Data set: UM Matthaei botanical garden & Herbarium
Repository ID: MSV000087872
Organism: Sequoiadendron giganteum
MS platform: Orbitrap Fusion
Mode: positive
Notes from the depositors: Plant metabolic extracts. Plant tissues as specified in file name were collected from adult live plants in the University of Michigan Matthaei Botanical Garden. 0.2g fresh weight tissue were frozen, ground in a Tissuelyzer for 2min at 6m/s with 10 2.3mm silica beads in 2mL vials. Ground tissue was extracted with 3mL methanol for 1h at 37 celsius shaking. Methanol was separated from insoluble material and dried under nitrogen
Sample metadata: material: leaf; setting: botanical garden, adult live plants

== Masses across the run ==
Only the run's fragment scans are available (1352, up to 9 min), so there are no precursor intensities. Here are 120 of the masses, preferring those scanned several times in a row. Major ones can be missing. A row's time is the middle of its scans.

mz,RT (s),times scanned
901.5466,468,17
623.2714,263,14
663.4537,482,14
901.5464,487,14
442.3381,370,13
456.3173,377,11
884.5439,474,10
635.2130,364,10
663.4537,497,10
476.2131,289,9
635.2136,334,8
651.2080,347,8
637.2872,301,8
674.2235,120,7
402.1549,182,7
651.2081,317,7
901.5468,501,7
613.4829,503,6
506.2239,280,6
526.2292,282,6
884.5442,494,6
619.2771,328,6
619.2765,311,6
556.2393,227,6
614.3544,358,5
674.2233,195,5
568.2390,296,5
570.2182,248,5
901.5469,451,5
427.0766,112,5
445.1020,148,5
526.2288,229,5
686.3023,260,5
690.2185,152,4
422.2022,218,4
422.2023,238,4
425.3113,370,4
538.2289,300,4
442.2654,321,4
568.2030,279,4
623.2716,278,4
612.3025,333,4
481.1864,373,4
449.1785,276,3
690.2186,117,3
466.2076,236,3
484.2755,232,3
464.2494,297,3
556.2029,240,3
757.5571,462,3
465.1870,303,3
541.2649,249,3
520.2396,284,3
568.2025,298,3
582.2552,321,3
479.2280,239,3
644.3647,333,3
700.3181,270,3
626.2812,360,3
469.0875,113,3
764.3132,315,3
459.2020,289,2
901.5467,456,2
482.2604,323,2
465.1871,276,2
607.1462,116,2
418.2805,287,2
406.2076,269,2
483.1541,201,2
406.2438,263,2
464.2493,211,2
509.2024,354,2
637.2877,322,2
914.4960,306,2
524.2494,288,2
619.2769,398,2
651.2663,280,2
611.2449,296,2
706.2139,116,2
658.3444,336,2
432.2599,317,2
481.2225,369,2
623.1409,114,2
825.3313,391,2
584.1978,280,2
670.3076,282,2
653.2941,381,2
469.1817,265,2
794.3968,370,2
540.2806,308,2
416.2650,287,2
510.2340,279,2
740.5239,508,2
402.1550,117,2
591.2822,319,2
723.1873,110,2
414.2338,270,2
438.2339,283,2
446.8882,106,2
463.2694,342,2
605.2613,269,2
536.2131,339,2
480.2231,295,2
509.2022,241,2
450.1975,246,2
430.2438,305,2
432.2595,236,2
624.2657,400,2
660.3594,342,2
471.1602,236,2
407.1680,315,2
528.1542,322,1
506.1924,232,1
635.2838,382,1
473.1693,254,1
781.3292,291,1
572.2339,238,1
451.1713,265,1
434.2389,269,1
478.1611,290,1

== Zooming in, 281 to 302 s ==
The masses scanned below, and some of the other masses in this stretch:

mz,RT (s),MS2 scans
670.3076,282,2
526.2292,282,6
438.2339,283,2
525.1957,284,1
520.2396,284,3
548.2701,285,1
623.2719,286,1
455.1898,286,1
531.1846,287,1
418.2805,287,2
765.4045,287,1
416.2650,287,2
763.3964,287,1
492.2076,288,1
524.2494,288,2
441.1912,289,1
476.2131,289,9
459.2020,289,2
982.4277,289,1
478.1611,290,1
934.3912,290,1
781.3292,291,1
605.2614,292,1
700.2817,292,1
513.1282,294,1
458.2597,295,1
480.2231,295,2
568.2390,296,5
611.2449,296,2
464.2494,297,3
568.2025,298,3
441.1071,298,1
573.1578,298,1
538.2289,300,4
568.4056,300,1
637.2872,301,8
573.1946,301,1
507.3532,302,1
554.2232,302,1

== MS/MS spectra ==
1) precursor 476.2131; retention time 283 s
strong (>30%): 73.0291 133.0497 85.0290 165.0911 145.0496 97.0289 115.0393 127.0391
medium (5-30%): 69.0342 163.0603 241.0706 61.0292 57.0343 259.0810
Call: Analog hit: Glucopyranoside, 2-phenylethyl 2-O-beta-D-xylopyranosyl- | OCC1OC(OCCc2ccccc2)C(OC2OCC(O)C(O)C2O)C(O)C1O | [M+NH4]+ | delta +42.0106 | +C2H2O. So [M+NH4]+ of C21H30O11. Treat the relationship as a lead only.
Peaks: 57.0343 = C3H5O+; 61.0292 = C2H5O2+; 69.0342 = C4H5O+; 73.0291 = C3H5O2+; 85.0290 = C4H5O2+; 97.0289 = C5H5O2+; 115.0393 = C5H7O3+; 127.0391 = C6H7O3+; 133.0497 = C5H9O4+; 145.0496 = C6H9O4+; 163.0603 = C6H11O5+; 241.0706 = C11H13O6+; 259.0810 = C11H15O7+

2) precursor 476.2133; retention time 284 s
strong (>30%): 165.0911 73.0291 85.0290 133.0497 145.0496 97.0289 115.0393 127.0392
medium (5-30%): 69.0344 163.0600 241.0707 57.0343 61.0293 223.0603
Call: Level 3: related to the [M+NH4]+ ion of Glucopyranoside, 2-phenylethyl 2-O-beta-D-xylopyranosyl-, OCC1OC(OCCc2ccccc2)C(OC2OCC(O)C(O)C2O)C(O)C1O, with +C2H2O (+42.0106 Da). That gives C21H30O11 ([M+NH4]+). Treat the relationship as a lead only.
Peaks: 57.0343 = C3H5O+; 61.0293 = C2H5O2+; 69.0344 = C4H5O+; 73.0291 = C3H5O2+; 85.0290 = C4H5O2+; 97.0289 = C5H5O2+; 115.0393 = C5H7O3+; 127.0392 = C6H7O3+; 133.0497 = C5H9O4+; 145.0496 = C6H9O4+; 163.0600 = C6H11O5+; 223.0603 = C11H11O5+; 241.0707 = C11H13O6+

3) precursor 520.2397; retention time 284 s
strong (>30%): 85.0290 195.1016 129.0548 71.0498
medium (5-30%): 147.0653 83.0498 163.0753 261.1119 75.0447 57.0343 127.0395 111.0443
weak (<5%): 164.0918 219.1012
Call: [M+NH4]+ of C23H34O12; a weak lead is C=CCc1cc(OC)c(OC2OC(COC3OC(C)C(O)C(O)C3O)C(O)C(O)C2O)c(OC)c1 or something close to it. Estimated probability 0.52.
Peaks: 57.0343 = C3H5O+; 71.0498 = C4H7O+; 75.0447 = C3H7O2+; 83.0498 = C5H7O+; 85.0290 = C4H5O2+; 111.0443 = C6H7O2+; 127.0395 = C6H7O3+; 129.0548 = C6H9O3+; 147.0653 = C6H11O4+; 163.0753 = C10H11O2+; 164.0918 = C6H14NO4+; 195.1016 = C11H15O3+; 219.1012 = C13H15O3+; 261.1119 = C15H17O4+
Possible structures for C23H34O12 [M+NH4]+ (probability): C=CCc1cc(OC)c(OC2OC(COC3OC(C)C(O)C(O)C3O)C(O)C(O)C2O)c(OC)c1 (38%); none of these (62%)

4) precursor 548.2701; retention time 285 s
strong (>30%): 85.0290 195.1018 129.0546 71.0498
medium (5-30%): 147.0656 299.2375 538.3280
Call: Composition C25H42NO12+; not identified further. Estimated probability 0.92.
Peaks: 71.0498 = C4H7O+; 85.0290 = C4H5O2+; 129.0546 = C6H9O3+; 147.0656 = C6H11O4+; 195.1018 = C11H15O3+; 299.2375 = C21H31O+

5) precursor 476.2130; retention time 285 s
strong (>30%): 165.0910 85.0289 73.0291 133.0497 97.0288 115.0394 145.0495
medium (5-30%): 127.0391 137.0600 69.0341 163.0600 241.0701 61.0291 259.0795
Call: C21H34NO11+; most likely C21H30O11 as [M+NH4]+. No structure assigned. Estimated probability 0.99.
Peaks: 61.0291 = C2H5O2+; 69.0341 = C4H5O+; 73.0291 = C3H5O2+; 85.0289 = C4H5O2+; 97.0288 = C5H5O2+; 115.0394 = C5H7O3+; 127.0391 = C6H7O3+; 133.0497 = C5H9O4+; 137.0600 = C8H9O2+; 145.0495 = C6H9O4+; 163.0600 = C6H11O5+; 165.0910 = C10H13O2+; 241.0701 = C11H13O6+
Possible structures for C21H30O11 [M+NH4]+ (probability): Gein, C=CCc1ccc(OC2OC(COC3OCC(O)C(O)C3O)C(O)C(O)C2O)c(OC)c1 (44%); none of these (56%)

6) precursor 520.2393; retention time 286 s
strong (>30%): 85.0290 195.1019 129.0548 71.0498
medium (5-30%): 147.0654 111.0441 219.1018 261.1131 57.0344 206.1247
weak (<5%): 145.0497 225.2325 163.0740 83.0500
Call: [M+NH4]+ of C23H34O12; a weak lead is C=CCc1cc(OC)c(OC2OC(COC3OC(C)C(O)C(O)C3O)C(O)C(O)C2O)c(OC)c1 or something close to it. Estimated probability 0.52.
Peaks: 57.0344 = C3H5O+; 71.0498 = C4H7O+; 83.0500 = C5H7O+; 85.0290 = C4H5O2+; 111.0441 = C6H7O2+; 129.0548 = C6H9O3+; 145.0497 = C6H9O4+; 147.0654 = C6H11O4+; 195.1019 = C11H15O3+; 219.1018 = C13H15O3+; 261.1131 = C15H17O4+
Possible structures for C23H34O12 [M+NH4]+ (probability): C=CCc1cc(OC)c(OC2OC(COC3OC(C)C(O)C(O)C3O)C(O)C(O)C2O)c(OC)c1 (38%); none of these (62%)

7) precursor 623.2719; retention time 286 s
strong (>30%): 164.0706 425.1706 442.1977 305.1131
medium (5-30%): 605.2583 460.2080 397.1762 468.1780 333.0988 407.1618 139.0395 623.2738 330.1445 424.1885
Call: Ion formula probably C32H39N4O9+. Estimated probability 0.51.
Peaks: 139.0395 = C7H7O3+; 164.0706 = C9H10NO2+; 305.1131 = C15H17N2O5+; 330.1445 = C17H20N3O4+; 333.0988 = C18H13N4O3+; 397.1762 = C22H25N2O5+; 407.1618 = C23H23N2O5+; 425.1706 = C23H25N2O6+; 442.1977 = C23H28N3O6+; 460.2080 = C23H30N3O7+; 468.1780 = C24H26N3O7+; 623.2738 = C32H39N4O9+ precursor

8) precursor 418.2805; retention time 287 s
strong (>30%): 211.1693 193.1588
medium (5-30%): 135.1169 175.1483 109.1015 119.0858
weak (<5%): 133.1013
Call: Composition C21H40NO7+; not identified further. Estimated probability 0.94.
Peaks: 109.1015 = C8H13+; 119.0858 = C9H11+; 133.1013 = C10H13+; 135.1169 = C10H15+; 175.1483 = C13H19+; 193.1588 = C13H21O+; 211.1693 = C13H23O2+

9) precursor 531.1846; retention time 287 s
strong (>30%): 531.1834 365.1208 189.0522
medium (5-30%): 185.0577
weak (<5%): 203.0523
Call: C25H32NaO11+; most likely C25H32O11 as [M+Na]+. No structure assigned. Estimated probability 0.99.
Peaks: 185.0577 = C10H10NaO2+; 189.0522 = C9H10NaO3+; 203.0523 = C6H12NaO6+; 365.1208 = C16H22NaO8+; 531.1834 = C25H32NaO11+ precursor

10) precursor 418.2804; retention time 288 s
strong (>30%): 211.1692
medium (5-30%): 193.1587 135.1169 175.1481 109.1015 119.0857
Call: Composition C21H40NO7+; not identified further. Estimated probability 0.94.
Peaks: 109.1015 = C8H13+; 119.0857 = C9H11+; 135.1169 = C10H15+; 175.1481 = C13H19+; 193.1587 = C13H21O+; 211.1692 = C13H23O2+

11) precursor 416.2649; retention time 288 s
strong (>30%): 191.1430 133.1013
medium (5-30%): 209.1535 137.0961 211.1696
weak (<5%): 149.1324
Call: C21H38NO7+; most likely C21H34O7 as [M+NH4]+. No structure assigned. Estimated probability 0.74.
Peaks: 133.1013 = C10H13+; 137.0961 = C9H13O+; 149.1324 = C11H17+; 191.1430 = C13H19O+; 209.1535 = C13H21O2+; 211.1696 = C13H23O2+

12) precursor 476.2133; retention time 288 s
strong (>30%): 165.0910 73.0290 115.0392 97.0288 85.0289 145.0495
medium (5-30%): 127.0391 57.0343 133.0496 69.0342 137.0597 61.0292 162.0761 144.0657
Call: C21H34NO11+; most likely C21H30O11 as [M+NH4]+. No structure assigned. Estimated probability 1.00.
Peaks: 57.0343 = C3H5O+; 61.0292 = C2H5O2+; 69.0342 = C4H5O+; 73.0290 = C3H5O2+; 85.0289 = C4H5O2+; 97.0288 = C5H5O2+; 115.0392 = C5H7O3+; 127.0391 = C6H7O3+; 133.0496 = C5H9O4+; 137.0597 = C8H9O2+; 145.0495 = C6H9O4+; 162.0761 = C6H12NO4+; 165.0910 = C10H13O2+
Possible structures for C21H30O11 [M+NH4]+ (probability): Gein, C=CCc1ccc(OC2OC(COC3OCC(O)C(O)C3O)C(O)C(O)C2O)c(OC)c1 (44%); none of these (56%)

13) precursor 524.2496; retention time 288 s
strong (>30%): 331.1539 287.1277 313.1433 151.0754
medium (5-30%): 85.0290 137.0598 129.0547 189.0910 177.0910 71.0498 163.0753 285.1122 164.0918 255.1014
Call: Formula C26H34O10, ion [M+NH4]+. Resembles Icariside E4 (COc1cc(C2Oc3c(OC)cc(CCCO)cc3C2CO)ccc1OC1OC(C)C(O)C(O)C1O) but not peak for peak; possibly an isomer.
Peaks: 71.0498 = C4H7O+; 85.0290 = C4H5O2+; 129.0547 = C6H9O3+; 137.0598 = C8H9O2+; 151.0754 = C9H11O2+; 163.0753 = C10H11O2+; 164.0918 = C6H14NO4+; 177.0910 = C11H13O2+; 287.1277 = C17H19O4+; 313.1433 = C19H21O4+; 331.1539 = C19H23O5+

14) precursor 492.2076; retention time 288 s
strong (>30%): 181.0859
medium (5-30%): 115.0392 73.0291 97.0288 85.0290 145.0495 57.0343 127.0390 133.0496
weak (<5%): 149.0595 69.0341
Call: [M+NH4]+ of C21H30O12; a weak lead is C=CCc1cc(OC)c(O)c(OC2OC(COC3OCC(O)(CO)C3O)C(O)C(O)C2O)c1 or something close to it. Estimated probability 0.52. Likely class: Organooxygen compounds.
Peaks: 57.0343 = C3H5O+; 69.0341 = C4H5O+; 73.0291 = C3H5O2+; 85.0290 = C4H5O2+; 97.0288 = C5H5O2+; 115.0392 = C5H7O3+; 127.0390 = C6H7O3+; 133.0496 = C5H9O4+; 145.0495 = C6H9O4+; 149.0595 = C9H9O2+; 181.0859 = C10H13O3+

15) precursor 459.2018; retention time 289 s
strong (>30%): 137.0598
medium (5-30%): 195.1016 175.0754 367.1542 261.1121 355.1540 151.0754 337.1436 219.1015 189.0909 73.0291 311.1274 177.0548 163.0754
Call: Ion formula probably C25H31O8+. Estimated probability 0.86.
Peaks: 73.0291 = C3H5O2+; 137.0598 = C8H9O2+; 151.0754 = C9H11O2+; 163.0754 = C10H11O2+; 175.0754 = C11H11O2+; 177.0548 = C10H9O3+; 189.0909 = C12H13O2+; 195.1016 = C11H15O3+; 219.1015 = C13H15O3+; 261.1121 = C15H17O4+; 311.1274 = C19H19O4+; 337.1436 = C21H21O4+; 355.1540 = C21H23O5+; 367.1542 = C22H23O5+ (C3H8O3 lost)

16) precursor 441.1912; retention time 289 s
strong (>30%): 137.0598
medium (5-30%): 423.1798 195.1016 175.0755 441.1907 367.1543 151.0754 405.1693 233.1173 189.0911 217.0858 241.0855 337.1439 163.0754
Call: Composition C25H29O7+; not identified further. Estimated probability 0.93.
Peaks: 137.0598 = C8H9O2+; 151.0754 = C9H11O2+; 163.0754 = C10H11O2+; 175.0755 = C11H11O2+; 189.0911 = C12H13O2+; 195.1016 = C11H15O3+; 217.0858 = C13H13O3+; 233.1173 = C14H17O3+; 241.0855 = C15H13O3+; 337.1439 = C21H21O4+; 367.1543 = C22H23O5+ (C3H6O2 lost); 405.1693 = C25H25O5+ (2 H2O lost); 423.1798 = C25H27O6+ (H2O lost); 441.1907 = C25H29O7+ precursor

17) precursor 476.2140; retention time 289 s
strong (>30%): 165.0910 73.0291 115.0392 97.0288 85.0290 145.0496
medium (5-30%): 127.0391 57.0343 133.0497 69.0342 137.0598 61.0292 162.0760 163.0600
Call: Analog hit: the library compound | CC(C)=CCc1cc(OC2OC(COC3OCC(O)(CO)C3O)C(O)C(O)C2O)ccc1O | [M+NH4]+ | delta -14.0157 | -CH2. Formula C21H30O11, [M+NH4]+. The scaffold is a hypothesis.
Peaks: 57.0343 = C3H5O+; 61.0292 = C2H5O2+; 69.0342 = C4H5O+; 73.0291 = C3H5O2+; 85.0290 = C4H5O2+; 97.0288 = C5H5O2+; 115.0392 = C5H7O3+; 127.0391 = C6H7O3+; 133.0497 = C5H9O4+; 145.0496 = C6H9O4+; 163.0600 = C6H11O5+; 165.0910 = C10H13O2+

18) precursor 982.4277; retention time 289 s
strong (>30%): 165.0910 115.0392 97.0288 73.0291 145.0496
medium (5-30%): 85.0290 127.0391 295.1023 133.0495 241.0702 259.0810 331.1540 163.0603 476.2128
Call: Low-mass fragments fit 163.0603 C6H11O5+, 127.0391 C6H7O3+, 115.0392 C5H7O3+, 97.0288 C5H5O2+, 85.0290 C4H5O2+, 73.0291 C3H5O2+.

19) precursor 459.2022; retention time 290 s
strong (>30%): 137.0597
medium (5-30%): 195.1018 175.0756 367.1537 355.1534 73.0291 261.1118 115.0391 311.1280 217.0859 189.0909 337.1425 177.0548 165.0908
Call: Ion formula probably C25H31O8+. Estimated probability 0.86.
Peaks: 73.0291 = C3H5O2+; 115.0391 = C5H7O3+; 137.0597 = C8H9O2+; 165.0908 = C10H13O2+; 175.0756 = C11H11O2+; 177.0548 = C10H9O3+; 189.0909 = C12H13O2+; 195.1018 = C11H15O3+; 217.0859 = C13H13O3+; 261.1118 = C15H17O4+; 311.1280 = C19H19O4+; 355.1534 = C21H23O5+; 367.1537 = C22H23O5+ (C3H8O3 lost)

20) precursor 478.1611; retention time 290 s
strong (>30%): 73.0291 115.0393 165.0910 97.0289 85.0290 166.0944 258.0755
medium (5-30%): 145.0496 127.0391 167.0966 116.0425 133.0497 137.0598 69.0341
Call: Formula candidates: C25H24N3O7+ 0.36. Low-mass fragments fit 145.0496 C6H9O4+, 133.0497 C5H9O4+, 127.0391 C6H7O3+, 115.0393 C5H7O3+, 97.0289 C5H5O2+, 85.0290 C4H5O2+, 73.0291 C3H5O2+, 69.0341 C4H5O+.

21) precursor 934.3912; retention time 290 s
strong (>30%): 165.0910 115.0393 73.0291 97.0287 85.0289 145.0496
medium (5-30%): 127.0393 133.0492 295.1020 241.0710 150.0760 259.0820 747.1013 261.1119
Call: Comes out with scan 1, and the two masses fit one molecule, C21H30O11, as [M+NH4]+ there and [2M+NH4]+ here. That would make the ion C42H64NO22+.
Peaks: 73.0291 = C3H5O2+; 85.0289 = C4H5O2+; 97.0287 = C5H5O2+; 115.0393 = C5H7O3+; 127.0393 = C6H7O3+; 133.0492 = C5H9O4+; 145.0496 = C6H9O4+; 150.0760 = C5H12NO4+; 165.0910 = C10H13O2+; 241.0710 = C11H13O6+; 259.0820 = C11H15O7+; 261.1119 = C15H17O4+; 295.1020 = C11H19O9+

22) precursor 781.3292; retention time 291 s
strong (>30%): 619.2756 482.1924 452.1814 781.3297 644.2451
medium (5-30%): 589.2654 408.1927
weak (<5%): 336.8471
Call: Ion formula probably C38H53O17+. This ion alone may not settle the call. Estimated probability 0.70.
Peaks: 408.1927 = C25H28O5+•; 482.1924 = C27H30O8+•; 589.2654 = C31H41O11+; 619.2756 = C32H43O12+; 644.2451 = C33H40O13+•; 781.3297 = C38H53O17+ precursor

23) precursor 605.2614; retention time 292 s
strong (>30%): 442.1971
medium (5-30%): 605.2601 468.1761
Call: Ion formula probably C31H41O12+. This ion alone may not settle the call.

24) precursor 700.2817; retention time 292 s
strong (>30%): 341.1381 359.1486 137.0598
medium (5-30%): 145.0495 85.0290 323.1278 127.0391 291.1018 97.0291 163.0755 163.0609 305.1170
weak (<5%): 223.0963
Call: [M+NH4]+ of C32H42O16; a weak lead is Matairesinol 4'-O-beta-gentiobioside, COc1cc(CC2COC(=O)C2Cc2ccc(OC3OC(COC4OC(CO)C(O)C(O)C4O)C(O)C(O)C3O)c(OC)c2)ccc1O or something close to it. Estimated probability 0.53.
Peaks: 85.0290 = C4H5O2+; 97.0291 = C5H5O2+; 127.0391 = C6H7O3+; 137.0598 = C8H9O2+; 145.0495 = C6H9O4+; 163.0609 = C6H11O5+; 163.0755 = C10H11O2+; 223.0963 = C12H15O4+; 291.1018 = C19H15O3+; 305.1170 = C20H17O3+; 323.1278 = C20H19O4+; 341.1381 = C20H21O5+; 359.1486 = C20H23O6+
Possible structures for C32H42O16 [M+NH4]+ (probability): Matairesinol 4'-O-beta-gentiobioside, COc1cc(CC2COC(=O)C2Cc2ccc(OC3OC(COC4OC(CO)C(O)C(O)C4O)C(O)C(O)C3O)c(OC)c2)ccc1O (18%); COc1cc(CC2COC(=O)C2Cc2ccc(OC3OC(CO)C(O)C(O)C3O)c(OC)c2)ccc1OC1OC(CO)C(O)C(O)C1O (5%); none of these (77%)

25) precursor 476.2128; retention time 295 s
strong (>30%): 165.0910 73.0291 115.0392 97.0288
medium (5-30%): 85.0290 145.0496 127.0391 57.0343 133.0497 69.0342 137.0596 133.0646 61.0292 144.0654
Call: C21H34NO11+; most likely C21H30O11 as [M+NH4]+. No structure assigned. Estimated probability 1.00.
Peaks: 57.0343 = C3H5O+; 61.0292 = C2H5O2+; 69.0342 = C4H5O+; 73.0291 = C3H5O2+; 85.0290 = C4H5O2+; 97.0288 = C5H5O2+; 115.0392 = C5H7O3+; 127.0391 = C6H7O3+; 133.0497 = C5H9O4+; 133.0646 = C9H9O+; 137.0596 = C8H9O2+; 145.0496 = C6H9O4+; 165.0910 = C10H13O2+
Possible structures for C21H30O11 [M+NH4]+ (probability): Gein, C=CCc1ccc(OC2OC(COC3OCC(O)C(O)C3O)C(O)C(O)C2O)c(OC)c1 (44%); none of these (56%)

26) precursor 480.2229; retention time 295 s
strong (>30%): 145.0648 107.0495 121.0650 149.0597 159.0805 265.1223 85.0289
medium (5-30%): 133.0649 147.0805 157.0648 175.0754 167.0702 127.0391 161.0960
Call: C24H34NO9+; most likely C24H30O9 as [M+NH4]+. No structure assigned. Estimated probability 0.99.
Peaks: 85.0289 = C4H5O2+; 107.0495 = C7H7O+; 121.0650 = C8H9O+; 127.0391 = C6H7O3+; 133.0649 = C9H9O+; 145.0648 = C10H9O+; 147.0805 = C10H11O+; 149.0597 = C9H9O2+; 157.0648 = C11H9O+; 159.0805 = C11H11O+; 161.0960 = C11H13O+; 167.0702 = C9H11O3+; 175.0754 = C11H11O2+

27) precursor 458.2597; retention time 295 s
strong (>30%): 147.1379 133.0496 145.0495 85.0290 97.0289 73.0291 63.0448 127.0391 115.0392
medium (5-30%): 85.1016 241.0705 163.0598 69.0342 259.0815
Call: C19H40NO11+; most likely C19H36O11 as [M+NH4]+. No structure assigned. Estimated probability 0.96.
Peaks: 63.0448 = C2H7O2+; 69.0342 = C4H5O+; 73.0291 = C3H5O2+; 85.0290 = C4H5O2+; 85.1016 = C6H13+; 97.0289 = C5H5O2+; 115.0392 = C5H7O3+; 127.0391 = C6H7O3+; 133.0496 = C5H9O4+; 145.0495 = C6H9O4+; 147.1379 = C8H19O2+; 163.0598 = C6H11O5+; 241.0705 = C11H13O6+
Possible structures for C19H36O11 [M+NH4]+ (probability): CCCCCCOCCOC1OC(COC2OCC(O)C(O)C2O)C(O)C(O)C1O (in silico) (10%); none of these (90%)

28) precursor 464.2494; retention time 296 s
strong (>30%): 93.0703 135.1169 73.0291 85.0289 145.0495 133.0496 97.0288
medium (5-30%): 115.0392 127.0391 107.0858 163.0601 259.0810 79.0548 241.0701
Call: C21H38NO10+; most likely C21H34O10 as [M+NH4]+. No structure assigned. Estimated probability 0.98.
Peaks: 73.0291 = C3H5O2+; 79.0548 = C6H7+; 85.0289 = C4H5O2+; 93.0703 = C7H9+; 97.0288 = C5H5O2+; 107.0858 = C8H11+; 115.0392 = C5H7O3+; 127.0391 = C6H7O3+; 133.0496 = C5H9O4+; 135.1169 = C10H15+; 145.0495 = C6H9O4+; 163.0601 = C6H11O5+; 241.0701 = C11H13O6+; 259.0810 = C11H15O7+
Possible structures for C21H34O10 [M+NH4]+ (probability): CC1(C)C2CC=C(COC3OC(COC4OCC(O)(CO)C4O)C(O)C(O)C3O)C1C2 (7%); CC1(C)C2CC=C(COC3OC(COC4OC(CO)C(O)C4O)C(O)C(O)C3O)C1C2 (6%); CC1(C)C2C=C(COC3OC(COC4OCC(O)(CO)C4O)C(O)C(O)C3O)CC1C2 (6%); CC1(C)C2CC=C(COC3OC(COC4OCC(O)C(O)C4O)C(O)C(O)C3O)C1C2 (5%); none of these (76%)

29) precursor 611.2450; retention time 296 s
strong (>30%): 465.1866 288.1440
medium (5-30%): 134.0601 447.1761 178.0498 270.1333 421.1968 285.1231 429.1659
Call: Ion formula probably C28H39N2O13+. This ion alone may not settle the call. Estimated probability 0.58.
Peaks: 134.0601 = C8H8NO+; 178.0498 = C9H8NO3+; 270.1333 = C13H20NO5+; 285.1231 = C16H17N2O3+; 288.1440 = C13H22NO6+; 421.1968 = C21H29N2O7+; 429.1659 = C22H25N2O7+; 447.1761 = C22H27N2O8+; 465.1866 = C22H29N2O9+

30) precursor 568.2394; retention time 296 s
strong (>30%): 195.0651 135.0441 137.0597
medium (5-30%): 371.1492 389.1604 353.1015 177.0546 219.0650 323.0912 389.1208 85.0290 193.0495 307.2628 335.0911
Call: Ion formula probably C27H38NO12+. Estimated probability 0.83.
Peaks: 85.0290 = C4H5O2+; 135.0441 = C8H7O2+; 137.0597 = C8H9O2+; 177.0546 = C10H9O3+; 193.0495 = C10H9O4+; 195.0651 = C10H11O4+; 219.0650 = C12H11O4+; 371.1492 = C21H23O6+; 389.1604 = C21H25O7+
Possible structures for C27H34O12 [M+NH4]+ (probability): COc1ccc(CC2(O)C(=O)OCC2Cc2ccc(OC)c(OC3OC(CO)C(O)C(O)C3O)c2)cc1OC (7%); COc1cc(CC2C(=O)OCC2Cc2cc(OC)c(O)c(OC)c2)ccc1OC1OC(CO)C(O)C(O)C1O (in silico) (4%); none of these (89%)

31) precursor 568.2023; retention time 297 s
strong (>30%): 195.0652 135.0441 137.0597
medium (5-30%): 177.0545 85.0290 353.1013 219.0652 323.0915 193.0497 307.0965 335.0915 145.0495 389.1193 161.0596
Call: C26H34NO13+; most likely C26H30O13 as [M+NH4]+. No structure assigned. Estimated probability 1.00. Likely class: Lignan glycosides.
Peaks: 85.0290 = C4H5O2+; 135.0441 = C8H7O2+; 137.0597 = C8H9O2+; 145.0495 = C6H9O4+; 161.0596 = C10H9O2+; 177.0545 = C10H9O3+; 193.0497 = C10H9O4+; 195.0652 = C10H11O4+; 219.0652 = C12H11O4+; 307.0965 = C19H15O4+
Possible structures for C26H30O13 [M+NH4]+ (probability): COc1cc(CC2(O)C(=O)OCC2(O)Cc2ccc3c(c2)OCO3)ccc1OC1OC(CO)C(O)C(O)C1O (in silico) (17%); none of these (83%)

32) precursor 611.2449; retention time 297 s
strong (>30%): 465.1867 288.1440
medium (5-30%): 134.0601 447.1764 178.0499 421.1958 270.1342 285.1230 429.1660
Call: Formula candidates: C28H39N2O13+ 0.29. Precursor loses C6H10O4 to 465.1867.

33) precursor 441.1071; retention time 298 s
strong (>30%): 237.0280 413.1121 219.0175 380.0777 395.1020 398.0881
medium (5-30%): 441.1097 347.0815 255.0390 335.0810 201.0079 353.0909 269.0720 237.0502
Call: Reads as metal adduct ion. Estimated probability 0.54.

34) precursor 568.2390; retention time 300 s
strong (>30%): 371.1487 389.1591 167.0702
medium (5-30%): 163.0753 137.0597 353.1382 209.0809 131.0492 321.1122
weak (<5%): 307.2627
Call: C27H38NO12+; most likely C27H34O12 as [M+NH4]+. No structure assigned. Estimated probability 1.00.
Peaks: 131.0492 = C9H7O+; 137.0597 = C8H9O2+; 163.0753 = C10H11O2+; 167.0702 = C9H11O3+; 209.0809 = C11H13O4+; 371.1487 = C21H23O6+; 389.1591 = C21H25O7+

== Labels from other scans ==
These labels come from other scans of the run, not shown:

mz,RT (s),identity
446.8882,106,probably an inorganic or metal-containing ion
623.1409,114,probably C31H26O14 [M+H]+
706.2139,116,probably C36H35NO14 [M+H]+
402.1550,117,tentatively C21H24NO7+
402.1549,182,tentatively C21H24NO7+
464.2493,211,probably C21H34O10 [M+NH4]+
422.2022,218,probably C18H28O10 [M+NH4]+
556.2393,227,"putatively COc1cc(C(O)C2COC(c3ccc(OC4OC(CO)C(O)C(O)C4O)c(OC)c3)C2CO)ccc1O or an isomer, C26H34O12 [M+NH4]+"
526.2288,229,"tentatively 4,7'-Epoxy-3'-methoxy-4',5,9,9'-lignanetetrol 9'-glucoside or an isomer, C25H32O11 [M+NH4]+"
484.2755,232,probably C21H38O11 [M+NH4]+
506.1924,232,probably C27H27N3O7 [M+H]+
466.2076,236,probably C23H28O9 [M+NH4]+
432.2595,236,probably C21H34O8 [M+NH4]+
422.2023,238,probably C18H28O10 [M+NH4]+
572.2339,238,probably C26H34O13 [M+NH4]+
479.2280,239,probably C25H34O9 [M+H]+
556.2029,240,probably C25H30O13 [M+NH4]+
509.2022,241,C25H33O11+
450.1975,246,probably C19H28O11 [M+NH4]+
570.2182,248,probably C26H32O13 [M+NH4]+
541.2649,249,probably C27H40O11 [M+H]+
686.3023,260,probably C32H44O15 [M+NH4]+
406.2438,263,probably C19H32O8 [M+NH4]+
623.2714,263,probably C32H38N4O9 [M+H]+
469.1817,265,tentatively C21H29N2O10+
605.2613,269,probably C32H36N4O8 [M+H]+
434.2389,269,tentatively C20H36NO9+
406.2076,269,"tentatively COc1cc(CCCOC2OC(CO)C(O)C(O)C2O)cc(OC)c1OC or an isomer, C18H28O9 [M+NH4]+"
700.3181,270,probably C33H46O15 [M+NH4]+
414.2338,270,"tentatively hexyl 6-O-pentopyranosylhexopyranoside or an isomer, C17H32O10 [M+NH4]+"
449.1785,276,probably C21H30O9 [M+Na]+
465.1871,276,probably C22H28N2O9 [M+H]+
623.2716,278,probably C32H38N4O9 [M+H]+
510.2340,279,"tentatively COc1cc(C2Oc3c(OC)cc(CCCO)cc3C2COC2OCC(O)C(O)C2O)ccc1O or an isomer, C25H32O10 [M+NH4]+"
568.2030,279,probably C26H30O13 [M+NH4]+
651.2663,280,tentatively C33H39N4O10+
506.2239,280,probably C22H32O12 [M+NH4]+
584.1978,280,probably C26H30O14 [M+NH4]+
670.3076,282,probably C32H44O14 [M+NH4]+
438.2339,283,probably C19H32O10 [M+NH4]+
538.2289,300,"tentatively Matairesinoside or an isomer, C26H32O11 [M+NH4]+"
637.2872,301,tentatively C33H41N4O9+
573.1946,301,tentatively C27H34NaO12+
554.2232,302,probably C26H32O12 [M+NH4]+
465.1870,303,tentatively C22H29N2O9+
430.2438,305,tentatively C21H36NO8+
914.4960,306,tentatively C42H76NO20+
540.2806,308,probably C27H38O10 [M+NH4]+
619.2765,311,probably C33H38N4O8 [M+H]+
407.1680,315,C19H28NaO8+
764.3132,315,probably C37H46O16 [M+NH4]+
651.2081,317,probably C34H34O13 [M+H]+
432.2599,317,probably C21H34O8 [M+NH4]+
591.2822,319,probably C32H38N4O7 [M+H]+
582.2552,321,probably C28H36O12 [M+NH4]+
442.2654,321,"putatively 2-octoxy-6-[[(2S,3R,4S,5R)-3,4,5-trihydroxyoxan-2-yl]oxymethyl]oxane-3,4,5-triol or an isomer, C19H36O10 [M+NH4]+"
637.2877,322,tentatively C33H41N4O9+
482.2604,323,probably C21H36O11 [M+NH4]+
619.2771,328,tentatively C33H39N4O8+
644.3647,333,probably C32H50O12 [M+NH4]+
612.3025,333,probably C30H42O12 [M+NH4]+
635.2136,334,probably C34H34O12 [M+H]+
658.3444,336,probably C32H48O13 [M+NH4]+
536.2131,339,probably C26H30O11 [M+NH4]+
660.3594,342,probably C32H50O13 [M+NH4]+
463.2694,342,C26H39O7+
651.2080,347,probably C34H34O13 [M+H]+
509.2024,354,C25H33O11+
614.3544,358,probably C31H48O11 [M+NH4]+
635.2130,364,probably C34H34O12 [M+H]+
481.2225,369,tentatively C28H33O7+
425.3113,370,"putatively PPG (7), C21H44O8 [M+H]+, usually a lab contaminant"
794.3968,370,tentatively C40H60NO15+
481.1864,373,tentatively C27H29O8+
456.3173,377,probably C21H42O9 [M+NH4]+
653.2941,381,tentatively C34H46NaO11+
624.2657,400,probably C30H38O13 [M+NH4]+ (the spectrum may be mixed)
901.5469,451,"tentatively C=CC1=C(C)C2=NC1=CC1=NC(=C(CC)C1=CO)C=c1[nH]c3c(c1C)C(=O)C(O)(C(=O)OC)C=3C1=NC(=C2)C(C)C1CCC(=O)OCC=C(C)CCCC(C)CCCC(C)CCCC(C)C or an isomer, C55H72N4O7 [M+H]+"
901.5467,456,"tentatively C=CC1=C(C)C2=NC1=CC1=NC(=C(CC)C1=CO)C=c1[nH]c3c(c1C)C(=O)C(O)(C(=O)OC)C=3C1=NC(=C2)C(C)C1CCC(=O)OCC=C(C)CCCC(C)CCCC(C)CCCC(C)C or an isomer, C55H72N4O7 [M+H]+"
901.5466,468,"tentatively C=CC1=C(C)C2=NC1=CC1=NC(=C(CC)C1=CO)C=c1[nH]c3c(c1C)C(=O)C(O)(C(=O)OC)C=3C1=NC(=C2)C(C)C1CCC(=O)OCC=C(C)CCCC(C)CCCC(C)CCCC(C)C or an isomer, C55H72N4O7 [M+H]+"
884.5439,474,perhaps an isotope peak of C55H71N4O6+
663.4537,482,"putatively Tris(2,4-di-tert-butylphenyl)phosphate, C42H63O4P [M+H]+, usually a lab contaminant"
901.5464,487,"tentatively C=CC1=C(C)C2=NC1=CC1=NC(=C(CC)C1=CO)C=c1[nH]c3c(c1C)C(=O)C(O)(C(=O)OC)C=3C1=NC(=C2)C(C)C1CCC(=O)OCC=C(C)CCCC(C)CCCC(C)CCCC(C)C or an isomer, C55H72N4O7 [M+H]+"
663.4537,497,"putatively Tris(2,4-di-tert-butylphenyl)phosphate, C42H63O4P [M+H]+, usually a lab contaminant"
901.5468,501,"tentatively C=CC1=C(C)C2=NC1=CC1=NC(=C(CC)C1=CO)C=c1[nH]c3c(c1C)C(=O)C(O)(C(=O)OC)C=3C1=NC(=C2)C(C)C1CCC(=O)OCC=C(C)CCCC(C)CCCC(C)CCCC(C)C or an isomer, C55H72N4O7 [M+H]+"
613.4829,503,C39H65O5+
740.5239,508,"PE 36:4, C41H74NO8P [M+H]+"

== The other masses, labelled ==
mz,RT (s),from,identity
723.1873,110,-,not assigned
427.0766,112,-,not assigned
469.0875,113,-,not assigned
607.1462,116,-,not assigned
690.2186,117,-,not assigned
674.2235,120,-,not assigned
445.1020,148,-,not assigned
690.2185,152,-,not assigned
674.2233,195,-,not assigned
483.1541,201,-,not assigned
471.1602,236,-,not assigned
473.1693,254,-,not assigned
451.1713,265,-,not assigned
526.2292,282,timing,probably [M+NH4]+ of the molecule that gives 531.1846 (C25H32O11)
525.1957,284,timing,probably [M+Na]+ of the molecule that gives 520.2396 (C23H34O12)
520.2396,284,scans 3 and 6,"tentatively C=CCc1cc(OC)c(OC2OC(COC3OC(C)C(O)C(O)C3O)C(O)C(O)C2O)c(OC)c1 or an isomer, C23H34O12 [M+NH4]+"
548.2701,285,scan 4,C25H42NO12+
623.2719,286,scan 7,tentatively C32H39N4O9+
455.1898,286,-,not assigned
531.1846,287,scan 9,probably C25H32O11 [M+Na]+
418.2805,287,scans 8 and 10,C21H40NO7+
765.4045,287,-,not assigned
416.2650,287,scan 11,probably C21H34O7 [M+NH4]+
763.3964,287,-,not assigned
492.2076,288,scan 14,"tentatively C=CCc1cc(OC)c(O)c(OC2OC(COC3OCC(O)(CO)C3O)C(O)C(O)C2O)c1 or an isomer, C21H30O12 [M+NH4]+"
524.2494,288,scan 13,"tentatively Icariside E4 or an isomer, C26H34O10 [M+NH4]+"
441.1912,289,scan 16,C25H29O7+
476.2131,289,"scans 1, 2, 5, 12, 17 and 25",probably C21H30O11 [M+NH4]+
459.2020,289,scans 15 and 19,tentatively C25H31O8+
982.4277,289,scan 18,not assigned
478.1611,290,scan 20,not assigned
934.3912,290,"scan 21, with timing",probably [2M+NH4]+ of the molecule that gives 476.2131 (C21H30O11)
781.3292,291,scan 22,tentatively C38H53O17+
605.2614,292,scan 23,tentatively C31H41O12+
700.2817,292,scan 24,"tentatively Matairesinol 4'-O-beta-gentiobioside or an isomer, C32H42O16 [M+NH4]+"
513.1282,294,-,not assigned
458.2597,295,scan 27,probably C19H36O11 [M+NH4]+
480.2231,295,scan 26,probably C24H30O9 [M+NH4]+
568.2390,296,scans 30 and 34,probably C27H34O12 [M+NH4]+
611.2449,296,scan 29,tentatively C28H39N2O13+
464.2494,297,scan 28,probably C21H34O10 [M+NH4]+
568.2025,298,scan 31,probably C26H30O13 [M+NH4]+
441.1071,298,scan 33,probably a metal adduct ion
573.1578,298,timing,probably [M+Na]+ of the molecule that gives 568.2025 (C26H30O13)
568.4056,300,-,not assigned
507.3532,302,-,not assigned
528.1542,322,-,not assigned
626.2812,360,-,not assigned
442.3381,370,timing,"probably [M+NH4]+ of the molecule that gives 425.3113 (putatively PPG (7)), usually a lab contaminant"
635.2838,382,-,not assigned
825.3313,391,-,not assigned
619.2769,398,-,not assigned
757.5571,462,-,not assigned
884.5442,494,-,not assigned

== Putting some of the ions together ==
- At 284 s, 2 masses probably come from one molecule, tentatively C=CCc1cc(OC)c(OC2OC(COC3OC(C)C(O)C(O)C3O)C(O)C(O)C2O)c(OC)c1 or an isomer (C23H34O12): 520.2396 [M+NH4]+ and 525.1957 [M+Na]+.
- At 287 s, 2 masses probably come from one molecule, C25H32O11: 531.1846 [M+Na]+ and 526.2292 [M+NH4]+.
- At 289 s, 2 masses probably come from one molecule, C21H30O11: 476.2131 [M+NH4]+ and 934.3912 [2M+NH4]+.
- At 298 s, 2 masses probably come from one molecule, C26H30O13: 568.2025 [M+NH4]+ and 573.1578 [M+Na]+.
- At 370 s, 2 masses probably come from one molecule, putatively PPG (7) (C21H44O8), usually a lab contaminant: 425.3113 [M+H]+ and 442.3381 [M+NH4]+.